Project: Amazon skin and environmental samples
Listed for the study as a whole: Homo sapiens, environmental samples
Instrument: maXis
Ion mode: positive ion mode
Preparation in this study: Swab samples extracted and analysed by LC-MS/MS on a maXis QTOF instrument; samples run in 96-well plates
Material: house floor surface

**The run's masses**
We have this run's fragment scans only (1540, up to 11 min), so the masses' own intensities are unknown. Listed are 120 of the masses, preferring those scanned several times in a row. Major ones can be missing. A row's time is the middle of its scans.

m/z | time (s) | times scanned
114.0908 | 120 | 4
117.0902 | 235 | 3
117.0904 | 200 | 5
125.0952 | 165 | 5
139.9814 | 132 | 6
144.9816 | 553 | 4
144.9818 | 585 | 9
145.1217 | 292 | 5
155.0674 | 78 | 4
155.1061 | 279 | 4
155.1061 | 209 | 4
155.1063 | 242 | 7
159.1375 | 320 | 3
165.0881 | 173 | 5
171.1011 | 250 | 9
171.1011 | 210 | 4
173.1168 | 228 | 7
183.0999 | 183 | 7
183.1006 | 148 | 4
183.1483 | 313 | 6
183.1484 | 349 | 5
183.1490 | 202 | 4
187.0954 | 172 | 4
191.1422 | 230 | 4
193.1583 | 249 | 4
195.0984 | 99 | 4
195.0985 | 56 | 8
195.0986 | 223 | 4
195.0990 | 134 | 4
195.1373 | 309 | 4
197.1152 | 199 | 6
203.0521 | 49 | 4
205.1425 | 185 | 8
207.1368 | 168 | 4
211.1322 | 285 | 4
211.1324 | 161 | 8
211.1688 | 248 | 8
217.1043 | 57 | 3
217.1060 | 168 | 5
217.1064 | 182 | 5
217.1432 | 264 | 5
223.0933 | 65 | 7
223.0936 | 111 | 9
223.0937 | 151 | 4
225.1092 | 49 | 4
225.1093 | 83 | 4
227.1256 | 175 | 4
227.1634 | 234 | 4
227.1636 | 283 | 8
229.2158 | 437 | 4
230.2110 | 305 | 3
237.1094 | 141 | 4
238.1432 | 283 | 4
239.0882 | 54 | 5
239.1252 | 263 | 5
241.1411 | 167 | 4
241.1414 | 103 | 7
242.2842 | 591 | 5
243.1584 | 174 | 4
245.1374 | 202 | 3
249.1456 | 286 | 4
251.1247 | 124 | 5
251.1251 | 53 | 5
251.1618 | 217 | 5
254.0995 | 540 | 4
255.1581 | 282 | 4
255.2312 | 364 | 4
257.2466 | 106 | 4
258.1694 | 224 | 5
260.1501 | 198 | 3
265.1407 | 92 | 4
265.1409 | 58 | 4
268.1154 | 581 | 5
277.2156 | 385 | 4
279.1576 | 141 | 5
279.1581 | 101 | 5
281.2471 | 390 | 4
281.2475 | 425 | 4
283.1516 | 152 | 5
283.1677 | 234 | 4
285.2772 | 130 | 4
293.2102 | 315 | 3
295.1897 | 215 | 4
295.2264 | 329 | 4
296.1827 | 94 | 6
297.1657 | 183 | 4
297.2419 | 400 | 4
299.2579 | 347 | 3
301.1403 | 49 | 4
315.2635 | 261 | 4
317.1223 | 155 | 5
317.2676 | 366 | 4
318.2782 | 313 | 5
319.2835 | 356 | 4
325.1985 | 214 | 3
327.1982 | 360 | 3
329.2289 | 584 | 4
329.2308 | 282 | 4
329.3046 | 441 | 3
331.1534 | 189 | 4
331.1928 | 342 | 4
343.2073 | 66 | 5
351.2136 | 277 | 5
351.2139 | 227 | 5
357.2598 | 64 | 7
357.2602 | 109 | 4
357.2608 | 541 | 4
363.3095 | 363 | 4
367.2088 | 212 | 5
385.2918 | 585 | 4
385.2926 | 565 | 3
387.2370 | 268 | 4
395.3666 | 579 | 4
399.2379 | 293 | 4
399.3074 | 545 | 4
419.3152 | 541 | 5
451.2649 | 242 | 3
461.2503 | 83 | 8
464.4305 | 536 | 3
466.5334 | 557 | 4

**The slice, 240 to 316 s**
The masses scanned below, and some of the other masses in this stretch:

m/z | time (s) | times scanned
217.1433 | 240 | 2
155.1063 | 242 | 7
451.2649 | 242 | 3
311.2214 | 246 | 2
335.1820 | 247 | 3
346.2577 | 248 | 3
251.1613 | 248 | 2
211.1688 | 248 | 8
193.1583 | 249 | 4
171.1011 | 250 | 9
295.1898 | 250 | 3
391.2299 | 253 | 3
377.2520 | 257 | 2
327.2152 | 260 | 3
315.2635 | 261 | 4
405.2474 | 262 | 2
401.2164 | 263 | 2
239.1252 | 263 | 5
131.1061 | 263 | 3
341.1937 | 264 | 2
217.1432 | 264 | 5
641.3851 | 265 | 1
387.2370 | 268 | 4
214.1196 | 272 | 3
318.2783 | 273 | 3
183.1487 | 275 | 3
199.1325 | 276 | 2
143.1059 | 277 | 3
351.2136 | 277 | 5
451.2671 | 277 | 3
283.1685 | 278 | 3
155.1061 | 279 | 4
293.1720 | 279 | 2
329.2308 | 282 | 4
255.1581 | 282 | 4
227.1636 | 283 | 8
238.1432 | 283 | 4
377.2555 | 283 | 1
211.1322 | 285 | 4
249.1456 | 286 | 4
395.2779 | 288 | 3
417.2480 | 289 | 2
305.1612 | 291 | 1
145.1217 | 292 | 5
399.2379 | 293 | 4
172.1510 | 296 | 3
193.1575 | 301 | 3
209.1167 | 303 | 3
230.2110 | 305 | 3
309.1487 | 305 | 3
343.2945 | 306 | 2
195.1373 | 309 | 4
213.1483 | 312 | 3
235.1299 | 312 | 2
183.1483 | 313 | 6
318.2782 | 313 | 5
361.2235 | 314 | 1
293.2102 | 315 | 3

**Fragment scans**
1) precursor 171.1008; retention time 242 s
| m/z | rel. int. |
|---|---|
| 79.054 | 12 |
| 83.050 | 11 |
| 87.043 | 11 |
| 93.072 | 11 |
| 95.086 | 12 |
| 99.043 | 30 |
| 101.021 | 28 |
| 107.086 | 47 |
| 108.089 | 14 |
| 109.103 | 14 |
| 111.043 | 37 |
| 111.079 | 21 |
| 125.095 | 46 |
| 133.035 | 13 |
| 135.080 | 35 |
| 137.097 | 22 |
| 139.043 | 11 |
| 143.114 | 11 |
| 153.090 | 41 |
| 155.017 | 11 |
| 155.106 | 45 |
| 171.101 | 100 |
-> Tentative composition C9H15O3+.

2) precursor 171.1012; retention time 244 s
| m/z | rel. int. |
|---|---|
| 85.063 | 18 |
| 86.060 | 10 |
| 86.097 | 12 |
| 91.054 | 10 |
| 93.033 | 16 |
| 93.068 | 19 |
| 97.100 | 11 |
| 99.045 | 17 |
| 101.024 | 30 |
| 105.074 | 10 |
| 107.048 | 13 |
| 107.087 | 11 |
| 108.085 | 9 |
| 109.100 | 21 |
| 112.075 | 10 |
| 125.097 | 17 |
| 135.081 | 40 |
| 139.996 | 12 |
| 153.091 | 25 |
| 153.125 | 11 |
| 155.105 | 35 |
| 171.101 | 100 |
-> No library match. Formula: undetermined. Mass differences fit H2O to 153.091, 2 H2O to 135.081, C2H2O3 to 97.100. Low-mass fragments fit 125.097 C8H13O+, 107.087 C8H11+, 101.024 C4H5O3+.

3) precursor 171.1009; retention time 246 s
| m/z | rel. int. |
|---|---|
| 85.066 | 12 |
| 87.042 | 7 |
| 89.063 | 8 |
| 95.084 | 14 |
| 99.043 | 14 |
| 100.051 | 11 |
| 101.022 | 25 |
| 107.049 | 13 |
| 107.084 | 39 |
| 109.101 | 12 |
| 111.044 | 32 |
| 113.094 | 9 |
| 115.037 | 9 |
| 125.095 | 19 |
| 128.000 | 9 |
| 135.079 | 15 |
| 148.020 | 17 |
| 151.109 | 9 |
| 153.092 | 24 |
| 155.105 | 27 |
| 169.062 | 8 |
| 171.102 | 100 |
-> Composition C9H15O3+; not identified further. This scan alone may not settle the call.

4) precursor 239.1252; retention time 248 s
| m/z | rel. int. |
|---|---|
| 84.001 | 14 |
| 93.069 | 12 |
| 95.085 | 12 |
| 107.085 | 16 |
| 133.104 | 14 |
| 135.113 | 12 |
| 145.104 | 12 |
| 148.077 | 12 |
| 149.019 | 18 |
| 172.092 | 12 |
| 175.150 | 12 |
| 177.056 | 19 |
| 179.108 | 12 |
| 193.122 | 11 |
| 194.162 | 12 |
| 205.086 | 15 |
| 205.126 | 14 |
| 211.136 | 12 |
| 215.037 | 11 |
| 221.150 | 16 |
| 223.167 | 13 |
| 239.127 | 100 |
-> Composition C11H20NaO4+; not identified further. This ion alone may not settle the call. Much of the strong signal is not assigned to this ion.

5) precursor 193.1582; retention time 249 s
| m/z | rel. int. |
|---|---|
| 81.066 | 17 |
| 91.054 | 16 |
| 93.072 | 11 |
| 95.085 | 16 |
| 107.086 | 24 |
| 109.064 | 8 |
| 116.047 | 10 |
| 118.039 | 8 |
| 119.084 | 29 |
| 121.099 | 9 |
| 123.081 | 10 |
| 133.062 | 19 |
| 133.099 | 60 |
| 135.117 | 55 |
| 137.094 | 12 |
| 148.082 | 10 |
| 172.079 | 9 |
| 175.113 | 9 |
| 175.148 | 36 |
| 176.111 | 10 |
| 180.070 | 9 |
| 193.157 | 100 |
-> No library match. Formula: undetermined. Mass differences fit H2O to 175.148, C4H8 to 137.094. Low-mass fragments fit 135.117 C10H15+, 123.081 C8H11O+, 107.086 C8H11+, 91.054 C7H7+. Commonly read as 91.054 (benzyl or tropylium), though other structures fit.

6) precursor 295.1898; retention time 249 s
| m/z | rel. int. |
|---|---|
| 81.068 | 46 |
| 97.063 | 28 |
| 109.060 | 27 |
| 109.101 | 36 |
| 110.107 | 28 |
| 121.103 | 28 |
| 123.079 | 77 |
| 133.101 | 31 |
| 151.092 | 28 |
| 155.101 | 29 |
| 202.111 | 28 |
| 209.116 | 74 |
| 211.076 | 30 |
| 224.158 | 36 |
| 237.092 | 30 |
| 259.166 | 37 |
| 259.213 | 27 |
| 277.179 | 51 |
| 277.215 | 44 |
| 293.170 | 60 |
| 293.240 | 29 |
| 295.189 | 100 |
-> Composition C17H27O4+; not identified further. This scan alone may not settle the call. Much of the strong signal is not assigned to this ion.

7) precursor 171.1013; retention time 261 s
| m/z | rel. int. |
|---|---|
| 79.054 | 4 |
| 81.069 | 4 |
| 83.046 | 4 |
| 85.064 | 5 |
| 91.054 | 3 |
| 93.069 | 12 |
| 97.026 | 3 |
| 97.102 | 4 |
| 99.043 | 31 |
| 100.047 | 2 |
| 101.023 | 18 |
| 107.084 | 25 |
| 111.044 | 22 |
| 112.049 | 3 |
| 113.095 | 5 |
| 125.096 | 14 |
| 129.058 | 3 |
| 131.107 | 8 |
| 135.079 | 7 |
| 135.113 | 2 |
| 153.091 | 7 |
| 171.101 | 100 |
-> Ion C9H15O3+, likely [M+H]+ of C9H14O3; structure open. Confidence 0.93.

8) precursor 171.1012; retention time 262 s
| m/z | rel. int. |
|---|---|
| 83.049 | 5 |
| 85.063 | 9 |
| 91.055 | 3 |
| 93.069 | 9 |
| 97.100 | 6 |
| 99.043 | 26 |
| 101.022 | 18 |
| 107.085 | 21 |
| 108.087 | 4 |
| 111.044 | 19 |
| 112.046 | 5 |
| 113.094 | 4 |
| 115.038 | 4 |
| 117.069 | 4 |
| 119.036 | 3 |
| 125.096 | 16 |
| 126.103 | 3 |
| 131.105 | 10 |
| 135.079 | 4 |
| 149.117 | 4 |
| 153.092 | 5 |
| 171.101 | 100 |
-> Ion C9H15O3+, likely [M+H]+ of C9H14O3; structure open. Confidence 0.92.

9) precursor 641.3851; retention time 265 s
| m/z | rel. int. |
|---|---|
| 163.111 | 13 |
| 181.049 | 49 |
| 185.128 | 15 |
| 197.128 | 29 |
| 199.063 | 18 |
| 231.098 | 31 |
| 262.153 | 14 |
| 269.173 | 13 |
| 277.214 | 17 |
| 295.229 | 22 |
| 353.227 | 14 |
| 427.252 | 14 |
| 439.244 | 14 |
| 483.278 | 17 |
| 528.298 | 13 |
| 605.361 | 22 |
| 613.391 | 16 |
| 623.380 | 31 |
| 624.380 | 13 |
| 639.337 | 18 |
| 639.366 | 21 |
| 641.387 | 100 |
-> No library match. Formula: undetermined. Mass differences fit CO to 613.391, 2 H2O to 605.361.

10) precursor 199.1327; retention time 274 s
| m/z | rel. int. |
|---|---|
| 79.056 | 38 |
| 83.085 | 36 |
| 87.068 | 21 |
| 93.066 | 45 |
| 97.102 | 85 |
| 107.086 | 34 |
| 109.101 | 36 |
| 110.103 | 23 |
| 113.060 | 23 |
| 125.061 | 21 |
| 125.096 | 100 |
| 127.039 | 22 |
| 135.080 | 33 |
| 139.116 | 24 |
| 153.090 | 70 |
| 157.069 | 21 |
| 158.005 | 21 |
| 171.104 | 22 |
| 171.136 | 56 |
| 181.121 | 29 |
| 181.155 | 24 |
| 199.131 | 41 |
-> Ion C11H19O3+, likely [M+H]+ of C11H18O3; structure open.

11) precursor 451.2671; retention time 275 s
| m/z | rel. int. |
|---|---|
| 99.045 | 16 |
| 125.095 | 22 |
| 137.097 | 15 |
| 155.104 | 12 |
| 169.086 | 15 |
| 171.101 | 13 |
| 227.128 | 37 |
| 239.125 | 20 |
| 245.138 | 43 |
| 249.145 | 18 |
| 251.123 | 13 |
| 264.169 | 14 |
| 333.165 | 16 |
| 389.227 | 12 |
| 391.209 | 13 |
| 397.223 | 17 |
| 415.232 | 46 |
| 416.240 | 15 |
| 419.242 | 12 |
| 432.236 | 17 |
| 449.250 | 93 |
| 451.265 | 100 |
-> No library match. Formula: undetermined. Mass differences fit CH4O to 419.242. Low-mass fragments fit 137.097 C9H13O+, 99.045 C5H7O2+.

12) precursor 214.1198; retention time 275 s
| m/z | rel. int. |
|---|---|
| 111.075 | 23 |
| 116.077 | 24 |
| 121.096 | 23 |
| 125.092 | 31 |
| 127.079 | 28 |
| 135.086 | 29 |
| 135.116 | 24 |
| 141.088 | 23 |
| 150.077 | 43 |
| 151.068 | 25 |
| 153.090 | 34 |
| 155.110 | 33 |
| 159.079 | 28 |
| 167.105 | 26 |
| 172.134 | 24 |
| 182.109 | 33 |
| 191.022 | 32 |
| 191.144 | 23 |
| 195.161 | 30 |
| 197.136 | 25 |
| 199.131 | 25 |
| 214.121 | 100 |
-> Tentative composition C12H17NNaO+. This ion alone may not settle the call. Much of the strong signal is not assigned to this ion.

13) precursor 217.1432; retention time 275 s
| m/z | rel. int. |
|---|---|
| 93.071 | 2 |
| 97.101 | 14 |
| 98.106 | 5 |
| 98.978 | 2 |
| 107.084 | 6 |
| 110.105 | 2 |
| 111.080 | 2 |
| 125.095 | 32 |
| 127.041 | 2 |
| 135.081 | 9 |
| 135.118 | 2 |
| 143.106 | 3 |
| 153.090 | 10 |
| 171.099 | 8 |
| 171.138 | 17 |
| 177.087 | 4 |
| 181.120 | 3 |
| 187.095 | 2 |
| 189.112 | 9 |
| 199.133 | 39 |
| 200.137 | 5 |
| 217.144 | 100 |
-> Tentatively azelaic acid monoethyl ester, CCOC(=O)CCCCCCCC(=O)O (C11H20O4, [M+H]+). This scan alone may not settle the call. Confidence 0.63.
Ranked candidates for C11H20O4 [M+H]+: azelaic acid monoethyl ester, CCOC(=O)CCCCCCCC(=O)O 0.63; none of these 0.37

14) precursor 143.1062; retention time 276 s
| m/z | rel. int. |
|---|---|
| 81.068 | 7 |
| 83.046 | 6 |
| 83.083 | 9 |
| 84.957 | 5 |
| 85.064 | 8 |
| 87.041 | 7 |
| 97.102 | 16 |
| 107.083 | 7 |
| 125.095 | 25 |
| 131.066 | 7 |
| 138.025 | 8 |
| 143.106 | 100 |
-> Composition C8H15O2+; not identified further. This scan alone may not settle the call.

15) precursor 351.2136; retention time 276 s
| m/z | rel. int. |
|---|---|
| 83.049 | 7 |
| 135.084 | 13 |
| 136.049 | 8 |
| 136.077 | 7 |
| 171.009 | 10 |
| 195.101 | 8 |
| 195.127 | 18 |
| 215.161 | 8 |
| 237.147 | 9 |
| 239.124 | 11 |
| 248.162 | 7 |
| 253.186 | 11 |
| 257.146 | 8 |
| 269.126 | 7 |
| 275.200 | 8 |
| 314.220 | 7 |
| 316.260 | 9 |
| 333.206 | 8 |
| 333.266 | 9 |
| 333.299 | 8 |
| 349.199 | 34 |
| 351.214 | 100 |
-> Tentative composition C18H32NaO5+. This ion alone may not settle the call.

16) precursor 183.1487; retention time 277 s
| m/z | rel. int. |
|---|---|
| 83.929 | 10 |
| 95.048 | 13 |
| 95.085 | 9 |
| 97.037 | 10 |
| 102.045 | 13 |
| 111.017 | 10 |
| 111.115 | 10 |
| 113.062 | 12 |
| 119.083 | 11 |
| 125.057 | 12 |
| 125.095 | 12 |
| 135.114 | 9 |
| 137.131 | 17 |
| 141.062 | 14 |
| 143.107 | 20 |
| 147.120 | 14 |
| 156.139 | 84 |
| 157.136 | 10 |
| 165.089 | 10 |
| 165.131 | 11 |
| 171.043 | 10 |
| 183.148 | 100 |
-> Composition C10H19N2O+; not identified further. This scan alone may not settle the call.

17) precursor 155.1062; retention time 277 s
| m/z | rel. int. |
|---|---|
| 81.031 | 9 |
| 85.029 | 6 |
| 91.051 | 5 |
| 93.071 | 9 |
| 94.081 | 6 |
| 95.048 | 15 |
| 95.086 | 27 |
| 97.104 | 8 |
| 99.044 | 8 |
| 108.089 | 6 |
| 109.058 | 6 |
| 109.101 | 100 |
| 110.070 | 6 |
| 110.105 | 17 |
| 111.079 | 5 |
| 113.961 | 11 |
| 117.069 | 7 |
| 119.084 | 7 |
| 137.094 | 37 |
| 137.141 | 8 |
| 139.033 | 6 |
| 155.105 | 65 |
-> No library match. Formula: undetermined. Mass differences fit H2O to 137.094, CH2O2 to 109.101, C2H4O2 to 95.086. Low-mass fragments fit 109.101 C8H13+, 95.086 C7H11+, 85.029 C4H5O2+.

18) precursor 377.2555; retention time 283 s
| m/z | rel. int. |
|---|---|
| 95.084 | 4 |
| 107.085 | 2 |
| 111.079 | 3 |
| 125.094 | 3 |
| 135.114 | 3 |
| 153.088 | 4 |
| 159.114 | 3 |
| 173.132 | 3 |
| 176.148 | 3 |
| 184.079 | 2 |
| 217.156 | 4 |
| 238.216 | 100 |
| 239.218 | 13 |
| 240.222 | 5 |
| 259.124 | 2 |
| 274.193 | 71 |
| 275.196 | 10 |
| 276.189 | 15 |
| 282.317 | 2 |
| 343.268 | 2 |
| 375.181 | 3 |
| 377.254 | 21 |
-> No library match. Tentative formulas, best first: C20H33N4O3+, score 0.09.

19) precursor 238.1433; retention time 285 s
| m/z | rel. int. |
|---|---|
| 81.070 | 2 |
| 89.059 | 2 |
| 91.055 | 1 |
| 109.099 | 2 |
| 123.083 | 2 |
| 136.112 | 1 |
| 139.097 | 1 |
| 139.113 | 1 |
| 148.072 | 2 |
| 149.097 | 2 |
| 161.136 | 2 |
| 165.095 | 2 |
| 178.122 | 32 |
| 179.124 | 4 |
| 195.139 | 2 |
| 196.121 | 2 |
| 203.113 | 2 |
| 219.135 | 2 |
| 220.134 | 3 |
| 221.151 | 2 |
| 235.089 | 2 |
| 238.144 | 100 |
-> Fragment formulas: 220.134 C13H18NO2+, 178.122 C11H16NO+. Composition C13H20NO3+; not identified further. Confidence 0.94.

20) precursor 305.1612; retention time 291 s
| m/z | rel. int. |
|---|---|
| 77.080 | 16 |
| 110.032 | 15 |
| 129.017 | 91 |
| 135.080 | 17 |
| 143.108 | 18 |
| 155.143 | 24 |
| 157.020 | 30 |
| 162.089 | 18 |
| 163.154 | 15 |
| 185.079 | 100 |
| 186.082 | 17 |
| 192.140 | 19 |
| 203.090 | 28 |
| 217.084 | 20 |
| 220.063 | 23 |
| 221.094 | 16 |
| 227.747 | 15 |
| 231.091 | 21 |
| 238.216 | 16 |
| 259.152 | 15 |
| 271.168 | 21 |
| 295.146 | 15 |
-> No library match. Tentative formulas, best first: C15H21N4O3+, score 0.08. Mass differences fit C6H10O5 to 143.108.

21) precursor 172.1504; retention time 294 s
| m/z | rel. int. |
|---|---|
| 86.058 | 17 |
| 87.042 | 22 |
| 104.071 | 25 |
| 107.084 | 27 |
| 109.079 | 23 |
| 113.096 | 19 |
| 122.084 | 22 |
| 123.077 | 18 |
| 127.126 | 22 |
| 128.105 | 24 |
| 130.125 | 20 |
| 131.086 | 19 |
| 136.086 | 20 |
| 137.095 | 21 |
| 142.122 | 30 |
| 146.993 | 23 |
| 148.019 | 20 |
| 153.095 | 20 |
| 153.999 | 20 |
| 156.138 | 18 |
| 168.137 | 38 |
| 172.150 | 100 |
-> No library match. Formula: undetermined.

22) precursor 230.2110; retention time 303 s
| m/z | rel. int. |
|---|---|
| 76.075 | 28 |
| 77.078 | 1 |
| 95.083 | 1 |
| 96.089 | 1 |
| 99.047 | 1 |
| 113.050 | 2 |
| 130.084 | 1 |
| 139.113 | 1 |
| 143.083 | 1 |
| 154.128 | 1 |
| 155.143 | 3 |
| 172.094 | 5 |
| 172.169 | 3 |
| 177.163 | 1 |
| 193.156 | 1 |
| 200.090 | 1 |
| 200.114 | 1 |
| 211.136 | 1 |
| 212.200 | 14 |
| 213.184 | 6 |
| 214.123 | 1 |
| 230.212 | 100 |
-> Ion C13H28NO2+, likely [M+H]+ of C13H27NO2; structure open. Confidence 0.95.
Ranked candidates for C13H27NO2 [M+H]+: N-(2-hydroxypropyl)decanamide, CCCCCCCCCC(=O)NCC(C)O 0.48; none of these 0.52

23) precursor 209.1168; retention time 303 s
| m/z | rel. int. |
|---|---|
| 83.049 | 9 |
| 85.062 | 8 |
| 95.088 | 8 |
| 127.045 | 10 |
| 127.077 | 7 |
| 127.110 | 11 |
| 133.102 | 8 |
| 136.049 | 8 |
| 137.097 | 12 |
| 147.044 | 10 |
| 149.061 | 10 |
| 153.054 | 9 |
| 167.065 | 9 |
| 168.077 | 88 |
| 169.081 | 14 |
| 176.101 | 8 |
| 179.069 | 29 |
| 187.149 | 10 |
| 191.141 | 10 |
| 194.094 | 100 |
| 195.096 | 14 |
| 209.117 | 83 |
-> Peaks explained: 147.044 C9H7O2+, 137.097 C9H13O+, 83.049 C5H7O+. Composition C12H17O3+; not identified further. Confidence 0.99.
Ranked candidates for C12H16O3 [M+H]+: Elemicin, C=CCc1cc(OC)c(OC)c(OC)c1 0.23; alpha-Asarone, CC=Cc1cc(OC)c(OC)cc1OC 0.13; gamma-Asarone, C=CCc1cc(OC)c(OC)cc1OC 0.11; Isoelemicin, CC=Cc1cc(OC)c(OC)c(OC)c1 0.09; 1,3,5-trimethoxy-2-prop-2-enylbenzene, C=CCc1c(OC)cc(OC)cc1OC 0.08; none of these 0.36

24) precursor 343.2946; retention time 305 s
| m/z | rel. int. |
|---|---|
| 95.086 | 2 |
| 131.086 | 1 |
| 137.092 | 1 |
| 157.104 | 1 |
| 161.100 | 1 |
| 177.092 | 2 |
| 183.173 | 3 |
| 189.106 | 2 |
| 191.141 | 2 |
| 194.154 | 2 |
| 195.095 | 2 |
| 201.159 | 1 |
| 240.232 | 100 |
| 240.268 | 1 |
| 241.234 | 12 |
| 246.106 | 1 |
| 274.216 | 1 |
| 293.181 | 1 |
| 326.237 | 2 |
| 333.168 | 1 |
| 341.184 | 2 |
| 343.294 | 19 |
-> Composition C19H39N2O3+; not identified further. Confidence 1.00.

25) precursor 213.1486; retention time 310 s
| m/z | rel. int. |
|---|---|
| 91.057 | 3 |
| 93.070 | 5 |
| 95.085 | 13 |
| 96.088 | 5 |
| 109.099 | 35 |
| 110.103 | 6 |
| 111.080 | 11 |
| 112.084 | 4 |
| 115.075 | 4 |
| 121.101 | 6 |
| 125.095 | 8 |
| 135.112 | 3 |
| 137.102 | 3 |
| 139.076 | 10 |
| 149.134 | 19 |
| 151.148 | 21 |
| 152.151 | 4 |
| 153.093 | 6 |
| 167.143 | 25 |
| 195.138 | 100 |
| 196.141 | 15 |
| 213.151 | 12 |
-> Assigned product ions: 195.138 C12H19O2+, 167.143 C11H19O+, 151.148 C11H19+, 139.076 C8H11O2+, 111.080 C7H11O+, 95.085 C7H11+. Ion C12H21O3+, likely [M+H]+ of C12H20O3; structure open. Confidence 0.95.

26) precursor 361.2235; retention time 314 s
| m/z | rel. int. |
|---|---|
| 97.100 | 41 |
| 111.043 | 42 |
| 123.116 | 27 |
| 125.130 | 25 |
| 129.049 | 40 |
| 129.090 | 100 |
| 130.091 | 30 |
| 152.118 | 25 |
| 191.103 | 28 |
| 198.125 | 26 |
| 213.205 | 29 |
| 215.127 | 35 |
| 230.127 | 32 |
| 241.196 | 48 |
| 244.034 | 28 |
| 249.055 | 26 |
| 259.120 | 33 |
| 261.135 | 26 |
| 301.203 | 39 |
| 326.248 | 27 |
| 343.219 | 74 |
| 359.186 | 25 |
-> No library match. Formula: undetermined. Mass differences fit C2H4O2 to 301.203. Low-mass fragments fit 152.118 C8H14N3+.

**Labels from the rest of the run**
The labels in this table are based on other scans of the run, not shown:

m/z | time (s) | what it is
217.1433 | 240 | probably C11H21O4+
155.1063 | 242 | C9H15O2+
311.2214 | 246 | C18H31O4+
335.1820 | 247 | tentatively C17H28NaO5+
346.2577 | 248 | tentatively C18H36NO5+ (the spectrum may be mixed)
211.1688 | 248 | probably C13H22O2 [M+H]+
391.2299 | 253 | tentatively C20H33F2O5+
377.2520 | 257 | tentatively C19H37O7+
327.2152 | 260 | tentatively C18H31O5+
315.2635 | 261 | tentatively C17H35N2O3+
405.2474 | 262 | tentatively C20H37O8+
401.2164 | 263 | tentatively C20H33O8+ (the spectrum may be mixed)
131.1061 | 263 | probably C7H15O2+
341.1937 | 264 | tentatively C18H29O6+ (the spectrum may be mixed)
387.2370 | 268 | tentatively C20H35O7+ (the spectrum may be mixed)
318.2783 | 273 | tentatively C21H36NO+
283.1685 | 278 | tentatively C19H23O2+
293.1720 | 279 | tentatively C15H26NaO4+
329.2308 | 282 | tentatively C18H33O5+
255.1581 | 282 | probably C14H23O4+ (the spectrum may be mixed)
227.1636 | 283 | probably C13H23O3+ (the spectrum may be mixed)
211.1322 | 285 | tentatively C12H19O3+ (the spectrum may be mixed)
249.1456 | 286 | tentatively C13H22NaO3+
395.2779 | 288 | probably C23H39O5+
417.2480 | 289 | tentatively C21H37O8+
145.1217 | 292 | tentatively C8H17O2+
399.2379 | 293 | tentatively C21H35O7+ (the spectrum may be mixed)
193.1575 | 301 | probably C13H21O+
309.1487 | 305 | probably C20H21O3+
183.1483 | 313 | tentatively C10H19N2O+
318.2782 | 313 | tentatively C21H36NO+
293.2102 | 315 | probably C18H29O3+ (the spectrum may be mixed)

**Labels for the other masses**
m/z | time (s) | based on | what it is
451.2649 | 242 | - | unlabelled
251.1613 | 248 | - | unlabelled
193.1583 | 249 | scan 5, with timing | probably [M+H-H2O]+ of the molecule that gives 211.1688 (C13H22O2)
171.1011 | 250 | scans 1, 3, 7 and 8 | probably C9H14O3 [M+H]+
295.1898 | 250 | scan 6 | probably C17H27O4+ (the spectrum may be mixed)
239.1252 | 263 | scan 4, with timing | probably [M+Na]+ of the molecule that gives 217.1432 (tentatively azelaic acid monoethyl ester)
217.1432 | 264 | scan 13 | tentatively azelaic acid monoethyl ester, C11H20O4 [M+H]+
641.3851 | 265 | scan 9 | unlabelled
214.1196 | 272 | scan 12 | tentatively C12H17NNaO+ (the spectrum may be mixed)
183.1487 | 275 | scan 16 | probably C10H19N2O+
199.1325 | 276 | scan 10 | probably C11H18O3 [M+H]+
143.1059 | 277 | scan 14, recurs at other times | probably C8H15O2+ (perhaps background, or a peak's tail)
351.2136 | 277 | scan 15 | tentatively C18H32NaO5+
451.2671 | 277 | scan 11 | unlabelled
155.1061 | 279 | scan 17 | unlabelled
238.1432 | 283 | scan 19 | C13H20NO3+
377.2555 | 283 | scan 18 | unlabelled
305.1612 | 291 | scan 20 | unlabelled
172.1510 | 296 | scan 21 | unlabelled
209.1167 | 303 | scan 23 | C12H17O3+
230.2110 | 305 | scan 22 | probably C13H27NO2 [M+H]+
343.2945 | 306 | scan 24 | C19H39N2O3+
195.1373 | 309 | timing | probably [M+H-H2O]+ of the molecule that gives 213.1483 (C12H20O3)
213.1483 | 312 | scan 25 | probably C12H20O3 [M+H]+
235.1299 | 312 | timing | probably [M+Na]+ of the molecule that gives 213.1483 (C12H20O3)
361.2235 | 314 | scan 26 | unlabelled

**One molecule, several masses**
- At 248 s, 2 masses probably come from one molecule, C13H22O2: 211.1688 [M+H]+ and 193.1583 [M+H-H2O]+.
- At 264 s, 2 masses probably come from one molecule, tentatively azelaic acid monoethyl ester (C11H20O4): 217.1432 [M+H]+ and 239.1252 [M+Na]+.
- At 312 s, 3 masses probably come from one molecule, C12H20O3: 213.1483 [M+H]+, 235.1299 [M+Na]+ and 195.1373 [M+H-H2O]+.